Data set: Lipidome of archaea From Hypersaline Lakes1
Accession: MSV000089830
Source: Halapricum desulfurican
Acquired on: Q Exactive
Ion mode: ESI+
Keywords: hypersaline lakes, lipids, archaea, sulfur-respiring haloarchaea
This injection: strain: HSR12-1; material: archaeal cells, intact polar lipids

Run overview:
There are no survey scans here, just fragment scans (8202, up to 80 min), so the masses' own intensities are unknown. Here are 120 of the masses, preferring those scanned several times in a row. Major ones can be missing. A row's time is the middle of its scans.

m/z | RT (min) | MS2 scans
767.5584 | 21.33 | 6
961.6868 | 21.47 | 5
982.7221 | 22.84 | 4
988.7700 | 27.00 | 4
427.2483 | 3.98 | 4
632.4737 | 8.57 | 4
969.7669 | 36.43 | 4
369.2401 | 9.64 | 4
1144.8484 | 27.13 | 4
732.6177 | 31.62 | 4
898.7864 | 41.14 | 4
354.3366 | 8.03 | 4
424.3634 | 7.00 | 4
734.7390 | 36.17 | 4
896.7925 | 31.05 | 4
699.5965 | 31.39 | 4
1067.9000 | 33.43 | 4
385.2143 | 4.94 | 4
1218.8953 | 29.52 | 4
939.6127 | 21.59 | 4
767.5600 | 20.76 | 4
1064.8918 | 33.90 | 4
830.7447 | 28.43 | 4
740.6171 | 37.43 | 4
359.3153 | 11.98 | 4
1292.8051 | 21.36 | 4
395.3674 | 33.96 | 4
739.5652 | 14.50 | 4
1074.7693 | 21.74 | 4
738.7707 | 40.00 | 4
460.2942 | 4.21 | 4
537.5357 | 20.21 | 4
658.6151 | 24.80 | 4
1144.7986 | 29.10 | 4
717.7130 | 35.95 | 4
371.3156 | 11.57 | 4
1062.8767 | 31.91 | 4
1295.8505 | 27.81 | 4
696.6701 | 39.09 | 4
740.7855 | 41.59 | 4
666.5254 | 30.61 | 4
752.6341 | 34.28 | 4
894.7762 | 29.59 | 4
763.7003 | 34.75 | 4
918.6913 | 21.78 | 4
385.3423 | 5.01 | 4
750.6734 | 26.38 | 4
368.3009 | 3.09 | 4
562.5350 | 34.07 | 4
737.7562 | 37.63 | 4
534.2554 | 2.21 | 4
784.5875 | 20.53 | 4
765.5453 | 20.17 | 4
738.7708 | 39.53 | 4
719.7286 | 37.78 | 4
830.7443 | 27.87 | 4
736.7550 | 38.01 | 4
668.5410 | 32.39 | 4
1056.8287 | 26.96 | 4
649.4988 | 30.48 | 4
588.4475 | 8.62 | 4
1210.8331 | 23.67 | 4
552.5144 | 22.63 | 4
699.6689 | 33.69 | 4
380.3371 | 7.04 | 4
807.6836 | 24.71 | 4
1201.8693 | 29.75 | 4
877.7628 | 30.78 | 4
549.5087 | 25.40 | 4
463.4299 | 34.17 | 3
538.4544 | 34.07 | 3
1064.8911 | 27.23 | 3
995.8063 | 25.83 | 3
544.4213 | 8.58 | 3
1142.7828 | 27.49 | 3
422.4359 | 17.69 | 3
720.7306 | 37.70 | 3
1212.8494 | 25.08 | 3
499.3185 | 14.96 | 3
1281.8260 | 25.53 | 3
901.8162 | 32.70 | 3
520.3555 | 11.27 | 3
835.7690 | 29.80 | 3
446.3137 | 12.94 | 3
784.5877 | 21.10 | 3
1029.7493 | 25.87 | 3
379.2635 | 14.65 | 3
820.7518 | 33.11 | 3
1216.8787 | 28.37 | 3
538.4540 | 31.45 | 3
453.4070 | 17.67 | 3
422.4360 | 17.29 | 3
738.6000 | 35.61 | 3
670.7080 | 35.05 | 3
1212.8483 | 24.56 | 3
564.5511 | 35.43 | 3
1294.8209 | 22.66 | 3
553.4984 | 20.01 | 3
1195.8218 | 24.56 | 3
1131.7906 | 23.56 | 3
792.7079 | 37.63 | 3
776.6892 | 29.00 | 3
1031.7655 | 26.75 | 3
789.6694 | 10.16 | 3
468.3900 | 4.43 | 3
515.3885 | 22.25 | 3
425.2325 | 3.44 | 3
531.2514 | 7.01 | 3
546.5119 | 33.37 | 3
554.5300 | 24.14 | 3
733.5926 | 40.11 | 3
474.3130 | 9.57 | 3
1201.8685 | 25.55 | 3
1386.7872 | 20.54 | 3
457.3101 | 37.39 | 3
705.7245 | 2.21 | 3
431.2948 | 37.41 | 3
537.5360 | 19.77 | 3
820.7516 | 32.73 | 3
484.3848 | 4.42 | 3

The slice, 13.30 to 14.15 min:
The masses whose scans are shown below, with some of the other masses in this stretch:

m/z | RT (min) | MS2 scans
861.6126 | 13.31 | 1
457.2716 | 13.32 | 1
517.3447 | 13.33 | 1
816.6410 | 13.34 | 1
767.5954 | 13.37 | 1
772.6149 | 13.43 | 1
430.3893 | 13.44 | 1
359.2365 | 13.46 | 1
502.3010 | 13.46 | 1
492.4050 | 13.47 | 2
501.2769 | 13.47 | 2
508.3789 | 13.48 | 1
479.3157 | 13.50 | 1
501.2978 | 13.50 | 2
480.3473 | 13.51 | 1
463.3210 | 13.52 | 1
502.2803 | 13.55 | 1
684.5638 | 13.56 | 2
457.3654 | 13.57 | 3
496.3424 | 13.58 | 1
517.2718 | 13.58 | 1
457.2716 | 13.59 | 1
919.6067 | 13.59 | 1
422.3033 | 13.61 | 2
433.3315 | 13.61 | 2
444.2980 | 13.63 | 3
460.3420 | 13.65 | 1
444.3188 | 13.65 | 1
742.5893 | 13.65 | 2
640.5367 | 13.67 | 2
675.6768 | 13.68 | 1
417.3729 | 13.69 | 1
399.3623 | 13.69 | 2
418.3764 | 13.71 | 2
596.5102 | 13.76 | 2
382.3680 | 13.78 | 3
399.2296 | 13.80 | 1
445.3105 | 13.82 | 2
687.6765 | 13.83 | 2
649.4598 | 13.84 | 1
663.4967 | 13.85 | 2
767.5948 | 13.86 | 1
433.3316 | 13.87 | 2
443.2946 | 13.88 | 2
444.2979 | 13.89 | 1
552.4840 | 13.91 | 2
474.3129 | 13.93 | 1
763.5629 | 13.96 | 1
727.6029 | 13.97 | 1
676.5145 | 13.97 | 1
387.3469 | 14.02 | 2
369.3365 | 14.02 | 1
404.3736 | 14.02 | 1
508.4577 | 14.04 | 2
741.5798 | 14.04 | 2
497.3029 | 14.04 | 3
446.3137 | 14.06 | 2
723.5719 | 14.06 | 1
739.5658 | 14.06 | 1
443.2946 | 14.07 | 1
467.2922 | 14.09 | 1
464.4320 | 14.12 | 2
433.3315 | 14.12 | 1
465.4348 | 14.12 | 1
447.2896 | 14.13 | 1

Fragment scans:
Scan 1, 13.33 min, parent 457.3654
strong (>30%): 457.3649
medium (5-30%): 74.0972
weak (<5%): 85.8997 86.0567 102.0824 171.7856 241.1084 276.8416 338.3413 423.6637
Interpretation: Fragments with one fitting formula: 74.0972 C4H12N+. Formula candidates: C25H49N2O5+, score 0.08.

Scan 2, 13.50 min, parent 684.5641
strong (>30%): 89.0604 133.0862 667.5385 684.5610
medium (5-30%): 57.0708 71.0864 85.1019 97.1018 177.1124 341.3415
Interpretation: Mass differences fit NH3 to 667.5385. Fragments with one fitting formula: 133.0862 C6H13O3+, 97.1018 C7H13+, 89.0604 C4H9O2+, 85.1019 C6H13+, 71.0864 C5H11+.

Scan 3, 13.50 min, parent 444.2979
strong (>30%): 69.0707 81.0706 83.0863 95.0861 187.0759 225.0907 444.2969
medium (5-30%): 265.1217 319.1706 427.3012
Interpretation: Fragments with one fitting formula: 95.0861 C7H11+, 83.0863 C6H11+, 81.0706 C6H9+.

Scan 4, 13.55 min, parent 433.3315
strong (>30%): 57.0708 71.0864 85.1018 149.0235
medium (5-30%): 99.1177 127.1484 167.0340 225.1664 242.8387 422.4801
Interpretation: Ion C27H45O4+, likely [M+H]+ of C27H44O4; structure open. Class: Benzene and substituted derivatives.
Ranked candidates for C27H44O4 [M+H]+:
  CC(C)CCCCCCCOC(=O)c1ccccc1C(=O)OCCCCCCC(C)C 14%
  2-O-decyl 1-O-nonyl benzene-1,2-dicarboxylate, CCCCCCCCCCOC(=O)c1ccccc1C(=O)OCCCCCCCCC 9%
  other 77%
Peaks:
  57.0708 C4H9+
  71.0864 C5H11+
  85.1018 C6H13+
  99.1177 C7H15+
  127.1484 C9H19+
  149.0235 C8H5O3+
  167.0340 C8H7O4+

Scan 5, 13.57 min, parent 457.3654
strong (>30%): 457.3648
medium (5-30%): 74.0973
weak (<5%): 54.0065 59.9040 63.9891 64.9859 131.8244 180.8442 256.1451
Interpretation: Fragments with one fitting formula: 74.0973 C4H12N+.

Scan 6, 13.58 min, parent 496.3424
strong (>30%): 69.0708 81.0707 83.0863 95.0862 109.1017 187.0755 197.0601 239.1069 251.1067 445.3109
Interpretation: Tentative composition C31H46NO4+.
Peaks:
  69.0708 C5H9+
  81.0707 C6H9+
  83.0863 C6H11+
  95.0862 C7H11+
  109.1017 C8H13+
  187.0755 C12H11O2+
  197.0601 C13H9O2+
  239.1069 C16H15O2+

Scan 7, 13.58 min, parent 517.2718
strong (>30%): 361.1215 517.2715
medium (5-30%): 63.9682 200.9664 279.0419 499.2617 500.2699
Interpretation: Tentative composition C31H42KO4+. This ion alone may not settle the call.
Peaks:
  361.1215 C21H22KO3+
  517.2715 precursor

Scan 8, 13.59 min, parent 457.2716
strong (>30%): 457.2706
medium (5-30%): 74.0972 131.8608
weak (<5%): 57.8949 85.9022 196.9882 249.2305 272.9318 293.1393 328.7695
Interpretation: Tentative composition C26H42KO4+. This ion alone may not settle the call.

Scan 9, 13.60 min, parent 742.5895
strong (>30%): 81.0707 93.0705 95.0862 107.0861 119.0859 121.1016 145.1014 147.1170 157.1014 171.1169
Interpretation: Fragments with one fitting formula: 145.1014 C11H13+, 121.1016 C9H13+, 119.0859 C9H11+, 107.0861 C8H11+, 95.0862 C7H11+, 93.0705 C7H9+, 81.0707 C6H9+.

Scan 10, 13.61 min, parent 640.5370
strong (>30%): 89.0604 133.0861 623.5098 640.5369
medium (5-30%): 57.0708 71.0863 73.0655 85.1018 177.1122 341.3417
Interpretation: Tentatively CCCCCCCCCCCCCCCCCCOCCOCCOCCOCCOCCOCCOCCOCCO or a related isomer (C34H70O9, [M+NH4]+). Class: Organooxygen compounds.
Peaks:
  57.0708 C4H9+
  71.0863 C5H11+
  73.0655 C4H9O+
  85.1018 C6H13+
  640.5369 precursor

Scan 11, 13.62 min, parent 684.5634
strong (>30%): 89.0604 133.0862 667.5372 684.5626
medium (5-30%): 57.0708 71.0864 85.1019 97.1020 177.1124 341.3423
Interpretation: [M+NH4]+ of C36H74O10; probably CCCCCCCCCCCCCCCCCCOCCOCCOCCOCCOCCOCCOCCOCCOCCO or a near isomer.
Peaks:
  57.0708 C4H9+
  71.0864 C5H11+
  85.1019 C6H13+
  97.1020 C7H13+
  341.3423 C22H45O2+
  667.5372 C36H75O10+
  684.5626 precursor

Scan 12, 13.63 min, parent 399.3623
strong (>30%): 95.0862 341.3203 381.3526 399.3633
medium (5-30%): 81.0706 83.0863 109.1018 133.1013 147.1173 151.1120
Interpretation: The ion is C28H47O+.
Peaks:
  81.0706 C6H9+
  83.0863 C6H11+
  95.0862 C7H11+
  109.1018 C8H13+
  133.1013 C10H13+
  147.1173 C11H15+
  151.1120 C10H15O+
  381.3526 C28H45+
  399.3633 precursor

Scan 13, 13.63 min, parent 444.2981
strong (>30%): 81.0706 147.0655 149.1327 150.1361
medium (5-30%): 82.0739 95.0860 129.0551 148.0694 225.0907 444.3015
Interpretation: Fragments with one fitting formula: 129.0551 C6H9O3+, 95.0860 C7H11+, 81.0706 C6H9+.

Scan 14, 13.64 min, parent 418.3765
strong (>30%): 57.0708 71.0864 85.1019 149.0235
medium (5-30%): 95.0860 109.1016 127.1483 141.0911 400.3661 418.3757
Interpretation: The ion is C28H49O2+. What was isolated is the M+1 isotope of that ion.

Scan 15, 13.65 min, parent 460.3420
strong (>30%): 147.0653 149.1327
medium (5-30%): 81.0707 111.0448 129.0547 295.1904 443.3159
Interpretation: Tentative composition C28H46NO4+.
Peaks:
  81.0707 C6H9+
  111.0448 C6H7O2+
  129.0547 C6H9O3+
  147.0653 C6H11O4+
  149.1327 C11H17+

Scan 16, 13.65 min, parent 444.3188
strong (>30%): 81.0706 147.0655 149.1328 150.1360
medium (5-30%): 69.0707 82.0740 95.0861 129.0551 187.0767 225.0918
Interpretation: Fragments with one fitting formula: 149.1328 C11H17+, 129.0551 C6H9O3+, 95.0861 C7H11+, 81.0706 C6H9+, 69.0707 C5H9+.

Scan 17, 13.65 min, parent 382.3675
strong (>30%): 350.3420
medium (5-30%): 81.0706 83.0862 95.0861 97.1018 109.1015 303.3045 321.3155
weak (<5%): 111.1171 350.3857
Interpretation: The ion is C24H48NO2+.

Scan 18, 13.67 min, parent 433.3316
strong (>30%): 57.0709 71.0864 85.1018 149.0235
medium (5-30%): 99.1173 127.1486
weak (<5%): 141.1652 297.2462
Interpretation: Ion C27H45O4+, likely [M+H]+ of C27H44O4; structure open. Class: Benzene and substituted derivatives.
Ranked candidates for C27H44O4 [M+H]+:
  CC(C)CCCCCCCOC(=O)c1ccccc1C(=O)OCCCCCCC(C)C 14%
  2-O-decyl 1-O-nonyl benzene-1,2-dicarboxylate, CCCCCCCCCCOC(=O)c1ccccc1C(=O)OCCCCCCCCC 9%
  other 77%
Peaks:
  57.0709 C4H9+
  71.0864 C5H11+
  85.1018 C6H13+
  99.1173 C7H15+
  127.1486 C9H19+
  141.1652 C10H21+
  149.0235 C8H5O3+

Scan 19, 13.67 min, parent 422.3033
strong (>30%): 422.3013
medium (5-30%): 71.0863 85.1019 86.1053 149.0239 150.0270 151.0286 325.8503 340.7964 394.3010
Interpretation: Fragments with one fitting formula: 85.1019 C6H13+, 71.0863 C5H11+.

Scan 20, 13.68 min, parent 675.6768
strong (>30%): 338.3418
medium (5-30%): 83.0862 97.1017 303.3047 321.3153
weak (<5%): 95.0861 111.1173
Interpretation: The ion is C44H87N2O2+.

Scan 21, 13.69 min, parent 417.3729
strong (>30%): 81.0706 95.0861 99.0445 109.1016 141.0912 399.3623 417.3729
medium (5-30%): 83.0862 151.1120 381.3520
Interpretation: The ion is C28H49O2+.
Peaks:
  81.0706 C6H9+
  83.0862 C6H11+
  95.0861 C7H11+
  99.0445 C5H7O2+
  109.1016 C8H13+
  141.0912 C8H13O2+
  151.1120 C10H15O+
  417.3729 precursor

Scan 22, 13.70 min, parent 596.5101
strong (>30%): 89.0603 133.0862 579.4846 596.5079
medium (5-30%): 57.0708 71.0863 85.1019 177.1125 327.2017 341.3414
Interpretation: Ion C32H70NO8+, likely [M+NH4]+ of C32H66O8; structure open.
Ranked candidates for C32H66O8 [M+NH4]+:
  CCCCCCCCCCCCCCCCCCOCCOCCOCCOCCOCCOCCOCCO 51%
  other 49%
Peaks:
  57.0708 C4H9+
  71.0863 C5H11+
  85.1019 C6H13+
  579.4846 C32H67O8+
  596.5079 precursor

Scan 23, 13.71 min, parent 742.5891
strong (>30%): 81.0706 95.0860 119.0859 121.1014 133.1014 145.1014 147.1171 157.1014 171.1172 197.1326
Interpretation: Fragments with one fitting formula: 171.1172 C13H15+, 147.1171 C11H15+, 145.1014 C11H13+, 133.1014 C10H13+, 121.1014 C9H13+, 119.0859 C9H11+, 95.0860 C7H11+, 81.0706 C6H9+.

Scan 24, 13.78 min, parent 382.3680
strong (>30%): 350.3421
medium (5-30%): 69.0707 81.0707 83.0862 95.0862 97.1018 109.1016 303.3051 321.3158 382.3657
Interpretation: The ion is C24H48NO2+.

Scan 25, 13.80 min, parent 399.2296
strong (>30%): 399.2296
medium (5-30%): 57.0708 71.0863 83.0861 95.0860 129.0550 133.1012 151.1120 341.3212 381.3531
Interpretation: Ion C26H32NaO2+, likely [M+Na]+ of C26H32O2; structure open. This ion alone may not settle the call.
Peaks:
  57.0708 C4H9+
  71.0863 C5H11+
  83.0861 C6H11+
  95.0860 C7H11+
  133.1012 C10H13+
  151.1120 C10H15O+
  399.2296 precursor

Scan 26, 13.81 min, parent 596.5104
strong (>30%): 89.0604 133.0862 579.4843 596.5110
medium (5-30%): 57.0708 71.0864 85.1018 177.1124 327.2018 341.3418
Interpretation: Tentatively CCCCCCCCCCCCCCCCCCOCCOCCOCCOCCOCCOCCOCCO or a related isomer (C32H66O8, [M+NH4]+). Class: Organooxygen compounds.
Peaks:
  57.0708 C4H9+
  71.0864 C5H11+
  85.1018 C6H13+
  579.4843 C32H67O8+
  596.5110 precursor

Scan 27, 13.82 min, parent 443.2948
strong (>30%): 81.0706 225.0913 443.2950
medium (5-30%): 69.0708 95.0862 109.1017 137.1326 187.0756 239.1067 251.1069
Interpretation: The ion is C31H39O2+. Class: Prenol lipids.
Peaks:
  69.0708 C5H9+
  81.0706 C6H9+
  95.0862 C7H11+
  109.1017 C8H13+
  137.1326 C10H17+
  187.0756 C12H11O2+
  225.0913 C15H13O2+
  251.1069 C17H15O2+
  443.2950 precursor

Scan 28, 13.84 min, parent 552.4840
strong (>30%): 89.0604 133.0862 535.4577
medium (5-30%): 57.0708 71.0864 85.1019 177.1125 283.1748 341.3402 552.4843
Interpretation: Tentatively CCCCCCCCCCCCCCCCCCOCCOCCOCCOCCOCCOCCO or a related isomer (C30H62O7, [M+NH4]+).
Peaks:
  57.0708 C4H9+
  71.0864 C5H11+
  85.1019 C6H13+
  552.4843 precursor

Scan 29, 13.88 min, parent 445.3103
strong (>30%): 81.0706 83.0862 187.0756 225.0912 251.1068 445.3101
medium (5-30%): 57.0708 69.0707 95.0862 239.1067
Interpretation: Tentatively Menaquinone-4, CC(C)=CCCC(C)=CCCC(C)=CCCC(C)=CCC1=C(C)C(=O)c2ccccc2C1=O or a related isomer (C31H40O2, [M+H]+). Class: Prenol lipids.
Ranked candidates:
  Menaquinone-4, CC(C)=CCCC(C)=CCCC(C)=CCCC(C)=CCC1=C(C)C(=O)c2ccccc2C1=O as [M+H]+ 29%
  CC(C)=CCCC(C)=CCCC(C)=CCCC1(C)C=Cc2c(C)c(O)c3ccccc3c2O1 as [M+H]+ 27%
  CC(C)=CCCC(C)=CCCC(C)=CCCC(C)(O)C=Cc1c(C)c(O)c2ccccc2c1O as [M+H-H2O]+ 5%
  other 39%
Peaks:
  57.0708 C4H9+
  69.0707 C5H9+
  81.0706 C6H9+
  83.0862 C6H11+
  95.0862 C7H11+
  187.0756 C12H11O2+
  225.0912 C15H13O2+
  445.3101 precursor

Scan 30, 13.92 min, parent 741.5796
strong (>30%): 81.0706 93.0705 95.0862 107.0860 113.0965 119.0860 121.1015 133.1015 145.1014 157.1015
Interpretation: Fragments with one fitting formula: 157.1015 C12H13+, 145.1014 C11H13+, 133.1015 C10H13+, 121.1015 C9H13+, 119.0860 C9H11+, 113.0965 C7H13O+, 107.0860 C8H11+, 95.0862 C7H11+, 93.0705 C7H9+, 81.0706 C6H9+.

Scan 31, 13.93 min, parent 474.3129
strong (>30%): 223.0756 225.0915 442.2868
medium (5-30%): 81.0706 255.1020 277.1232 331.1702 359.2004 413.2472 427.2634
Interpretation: Fragments with one fitting formula: 81.0706 C6H9+. Formula candidates: C30H40N3O2+, score 0.11.

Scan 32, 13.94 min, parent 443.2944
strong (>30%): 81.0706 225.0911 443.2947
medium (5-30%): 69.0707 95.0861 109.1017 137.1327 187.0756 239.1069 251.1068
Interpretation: The ion is C31H39O2+. Class: Prenol lipids.
Peaks:
  69.0707 C5H9+
  81.0706 C6H9+
  95.0861 C7H11+
  109.1017 C8H13+
  137.1327 C10H17+
  187.0756 C12H11O2+
  239.1069 C16H15O2+
  443.2947 precursor

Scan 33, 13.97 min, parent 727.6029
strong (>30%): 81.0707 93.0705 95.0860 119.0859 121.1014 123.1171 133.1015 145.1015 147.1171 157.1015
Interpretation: Tentative composition C50H79O3+.
Ranked candidates for C50H78O3 [M+H]+:
  CC(C)=CCC(CCC(C)=CC=CC(C)=CC=CC(C)=CC=CC=C(C)C=CC=C(C)C=CC=C(C)CCC(CCC(C)(C)O)C(C)(C)O)C(C)(C)O (in silico) 17%
  other 83%
Peaks:
  81.0707 C6H9+
  93.0705 C7H9+
  95.0860 C7H11+
  119.0859 C9H11+
  121.1014 C9H13+
  123.1171 C9H15+
  133.1015 C10H13+
  145.1015 C11H13+
  147.1171 C11H15+
  157.1015 C12H13+

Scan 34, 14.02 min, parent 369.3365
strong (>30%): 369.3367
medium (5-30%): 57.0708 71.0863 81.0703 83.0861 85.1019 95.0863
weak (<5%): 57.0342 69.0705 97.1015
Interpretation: Probably MG 20:0, C23H46O4, as [M+H-H2O]+.
Peaks:
  57.0342 C3H5O+
  57.0708 C4H9+
  69.0705 C5H9+
  71.0863 C5H11+
  81.0703 C6H9+
  83.0861 C6H11+
  85.1019 C6H13+
  95.0863 C7H11+
  97.1015 C7H13+
  369.3367 precursor

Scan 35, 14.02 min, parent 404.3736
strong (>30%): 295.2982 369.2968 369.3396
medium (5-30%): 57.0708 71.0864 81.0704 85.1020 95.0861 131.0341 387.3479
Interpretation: Elutes with scan 34, and the two masses fit one molecule, C23H46O4, as [M+H-H2O]+ there and [M+NH4]+ here. That would make the ion C23H50NO4+.

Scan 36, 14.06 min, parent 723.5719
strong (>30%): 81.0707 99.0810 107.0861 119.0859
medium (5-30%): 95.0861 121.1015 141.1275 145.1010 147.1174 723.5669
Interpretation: Fragments with one fitting formula: 147.1174 C11H15+, 121.1015 C9H13+, 119.0859 C9H11+, 107.0861 C8H11+, 99.0810 C6H11O+, 95.0861 C7H11+, 81.0707 C6H9+.

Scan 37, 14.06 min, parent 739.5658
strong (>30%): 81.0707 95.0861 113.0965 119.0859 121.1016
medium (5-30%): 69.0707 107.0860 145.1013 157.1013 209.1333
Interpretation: Fragments with one fitting formula: 121.1016 C9H13+, 119.0859 C9H11+, 113.0965 C7H13O+, 107.0860 C8H11+, 95.0861 C7H11+, 81.0707 C6H9+.

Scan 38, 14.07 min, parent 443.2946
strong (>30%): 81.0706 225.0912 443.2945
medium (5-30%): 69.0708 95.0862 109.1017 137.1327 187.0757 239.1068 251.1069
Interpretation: The ion is C31H39O2+.
Peaks:
  69.0708 C5H9+
  81.0706 C6H9+
  95.0862 C7H11+
  109.1017 C8H13+
  137.1327 C10H17+
  187.0757 C12H11O2+
  225.0912 C15H13O2+
  239.1068 C16H15O2+
  251.1069 C17H15O2+
  443.2945 precursor

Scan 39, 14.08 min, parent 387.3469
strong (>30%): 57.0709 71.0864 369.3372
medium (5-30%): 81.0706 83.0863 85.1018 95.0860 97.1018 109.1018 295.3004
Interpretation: Appears at about the same time as scan 34, and the two masses fit one molecule, C23H46O4, as [M+H-H2O]+ there and [M+H]+ here. A weak lead: MG 20:0, C23H46O4, [M+H]+.
Peaks:
  57.0709 C4H9+
  71.0864 C5H11+
  81.0706 C6H9+
  83.0863 C6H11+
  85.1018 C6H13+
  95.0860 C7H11+
  97.1018 C7H13+
  109.1018 C8H13+
  295.3004 C20H39O+
  369.3372 C23H45O3+

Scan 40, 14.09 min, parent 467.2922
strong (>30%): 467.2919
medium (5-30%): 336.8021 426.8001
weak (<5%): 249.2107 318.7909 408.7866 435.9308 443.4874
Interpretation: Tentative composition C31H40NaO2+. This ion alone may not settle the call.

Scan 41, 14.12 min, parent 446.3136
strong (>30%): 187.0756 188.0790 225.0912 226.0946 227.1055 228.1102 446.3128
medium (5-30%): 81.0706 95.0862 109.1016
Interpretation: Fragments with one fitting formula: 109.1016 C8H13+, 95.0862 C7H11+, 81.0706 C6H9+.

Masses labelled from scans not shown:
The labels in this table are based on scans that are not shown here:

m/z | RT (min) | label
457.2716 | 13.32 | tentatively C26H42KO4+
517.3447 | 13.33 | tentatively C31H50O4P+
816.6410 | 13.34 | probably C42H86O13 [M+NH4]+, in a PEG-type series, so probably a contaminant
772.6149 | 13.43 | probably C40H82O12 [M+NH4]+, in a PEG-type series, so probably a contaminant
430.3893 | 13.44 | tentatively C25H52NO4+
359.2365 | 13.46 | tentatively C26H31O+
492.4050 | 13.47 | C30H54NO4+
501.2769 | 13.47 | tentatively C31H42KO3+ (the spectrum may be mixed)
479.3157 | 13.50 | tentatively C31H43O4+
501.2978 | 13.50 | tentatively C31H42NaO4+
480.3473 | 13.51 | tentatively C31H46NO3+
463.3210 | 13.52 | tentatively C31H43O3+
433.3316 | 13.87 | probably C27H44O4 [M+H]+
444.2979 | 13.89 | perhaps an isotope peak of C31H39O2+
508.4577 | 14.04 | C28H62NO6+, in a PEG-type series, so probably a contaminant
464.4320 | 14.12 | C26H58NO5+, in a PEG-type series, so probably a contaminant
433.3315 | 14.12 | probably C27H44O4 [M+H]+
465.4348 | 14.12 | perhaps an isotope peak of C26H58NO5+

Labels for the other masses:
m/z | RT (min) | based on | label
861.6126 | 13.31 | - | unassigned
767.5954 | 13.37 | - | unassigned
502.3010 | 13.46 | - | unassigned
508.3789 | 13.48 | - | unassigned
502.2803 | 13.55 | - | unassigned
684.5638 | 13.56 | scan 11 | likely CCCCCCCCCCCCCCCCCCOCCOCCOCCOCCOCCOCCOCCOCCOCCO or an isomer, C36H74O10 [M+NH4]+, usually a lab contaminant
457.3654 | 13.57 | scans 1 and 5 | unassigned
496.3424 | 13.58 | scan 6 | tentatively C31H46NO4+
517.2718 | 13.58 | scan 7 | tentatively C31H42KO4+
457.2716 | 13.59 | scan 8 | tentatively C26H42KO4+
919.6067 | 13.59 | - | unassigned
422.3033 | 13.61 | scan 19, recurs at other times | unassigned (perhaps background, or a peak's tail)
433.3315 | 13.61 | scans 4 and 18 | probably C27H44O4 [M+H]+
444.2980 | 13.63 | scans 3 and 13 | unassigned
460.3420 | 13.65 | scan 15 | tentatively C28H46NO4+
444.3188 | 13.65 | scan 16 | unassigned
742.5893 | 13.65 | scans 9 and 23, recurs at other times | unassigned (perhaps background, or a peak's tail)
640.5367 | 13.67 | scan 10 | tentatively CCCCCCCCCCCCCCCCCCOCCOCCOCCOCCOCCOCCOCCOCCO or an isomer, C34H70O9 [M+NH4]+, usually a lab contaminant
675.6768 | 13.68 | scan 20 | probably C44H87N2O2+
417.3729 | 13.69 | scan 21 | C28H49O2+
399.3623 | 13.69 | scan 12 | C28H47O+
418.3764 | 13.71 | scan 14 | perhaps an isotope peak of C28H49O2+
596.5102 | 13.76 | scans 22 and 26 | tentatively CCCCCCCCCCCCCCCCCCOCCOCCOCCOCCOCCOCCOCCO or an isomer, C32H66O8 [M+NH4]+, usually a lab contaminant
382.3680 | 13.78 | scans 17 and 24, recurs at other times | probably C24H48NO2+ (perhaps background, or a peak's tail)
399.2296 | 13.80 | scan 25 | probably C26H32O2 [M+Na]+
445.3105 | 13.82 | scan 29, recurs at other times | tentatively Menaquinone-4 or an isomer, C31H40O2 [M+H]+ (perhaps background, or a peak's tail)
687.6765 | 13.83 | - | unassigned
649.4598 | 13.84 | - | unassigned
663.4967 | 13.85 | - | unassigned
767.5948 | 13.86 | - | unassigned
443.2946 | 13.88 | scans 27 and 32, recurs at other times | C31H39O2+ (perhaps background, or a peak's tail)
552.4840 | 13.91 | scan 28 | tentatively CCCCCCCCCCCCCCCCCCOCCOCCOCCOCCOCCOCCO or an isomer, C30H62O7 [M+NH4]+, usually a lab contaminant
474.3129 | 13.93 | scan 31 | unassigned
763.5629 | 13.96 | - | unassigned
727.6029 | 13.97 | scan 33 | tentatively C50H79O3+
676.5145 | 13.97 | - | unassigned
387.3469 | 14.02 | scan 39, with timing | probably [M+H]+ of the molecule that gives 369.3365 (likely MG 20:0)
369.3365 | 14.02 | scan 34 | likely MG 20:0, C23H46O4 [M+H-H2O]+
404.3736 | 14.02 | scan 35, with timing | probably [M+NH4]+ of the molecule that gives 369.3365 (likely MG 20:0)
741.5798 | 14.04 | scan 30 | unassigned
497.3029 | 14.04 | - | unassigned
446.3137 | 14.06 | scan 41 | unassigned
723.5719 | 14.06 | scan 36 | unassigned
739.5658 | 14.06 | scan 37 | unassigned
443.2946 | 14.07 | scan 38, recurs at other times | C31H39O2+ (perhaps background, or a peak's tail)
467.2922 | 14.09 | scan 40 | tentatively C31H40NaO2+
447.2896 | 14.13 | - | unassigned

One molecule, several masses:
- At 14.02 min, 3 masses probably come from one molecule, likely MG 20:0 (C23H46O4): 369.3365 [M+H-H2O]+, 387.3469 [M+H]+ and 404.3736 [M+NH4]+.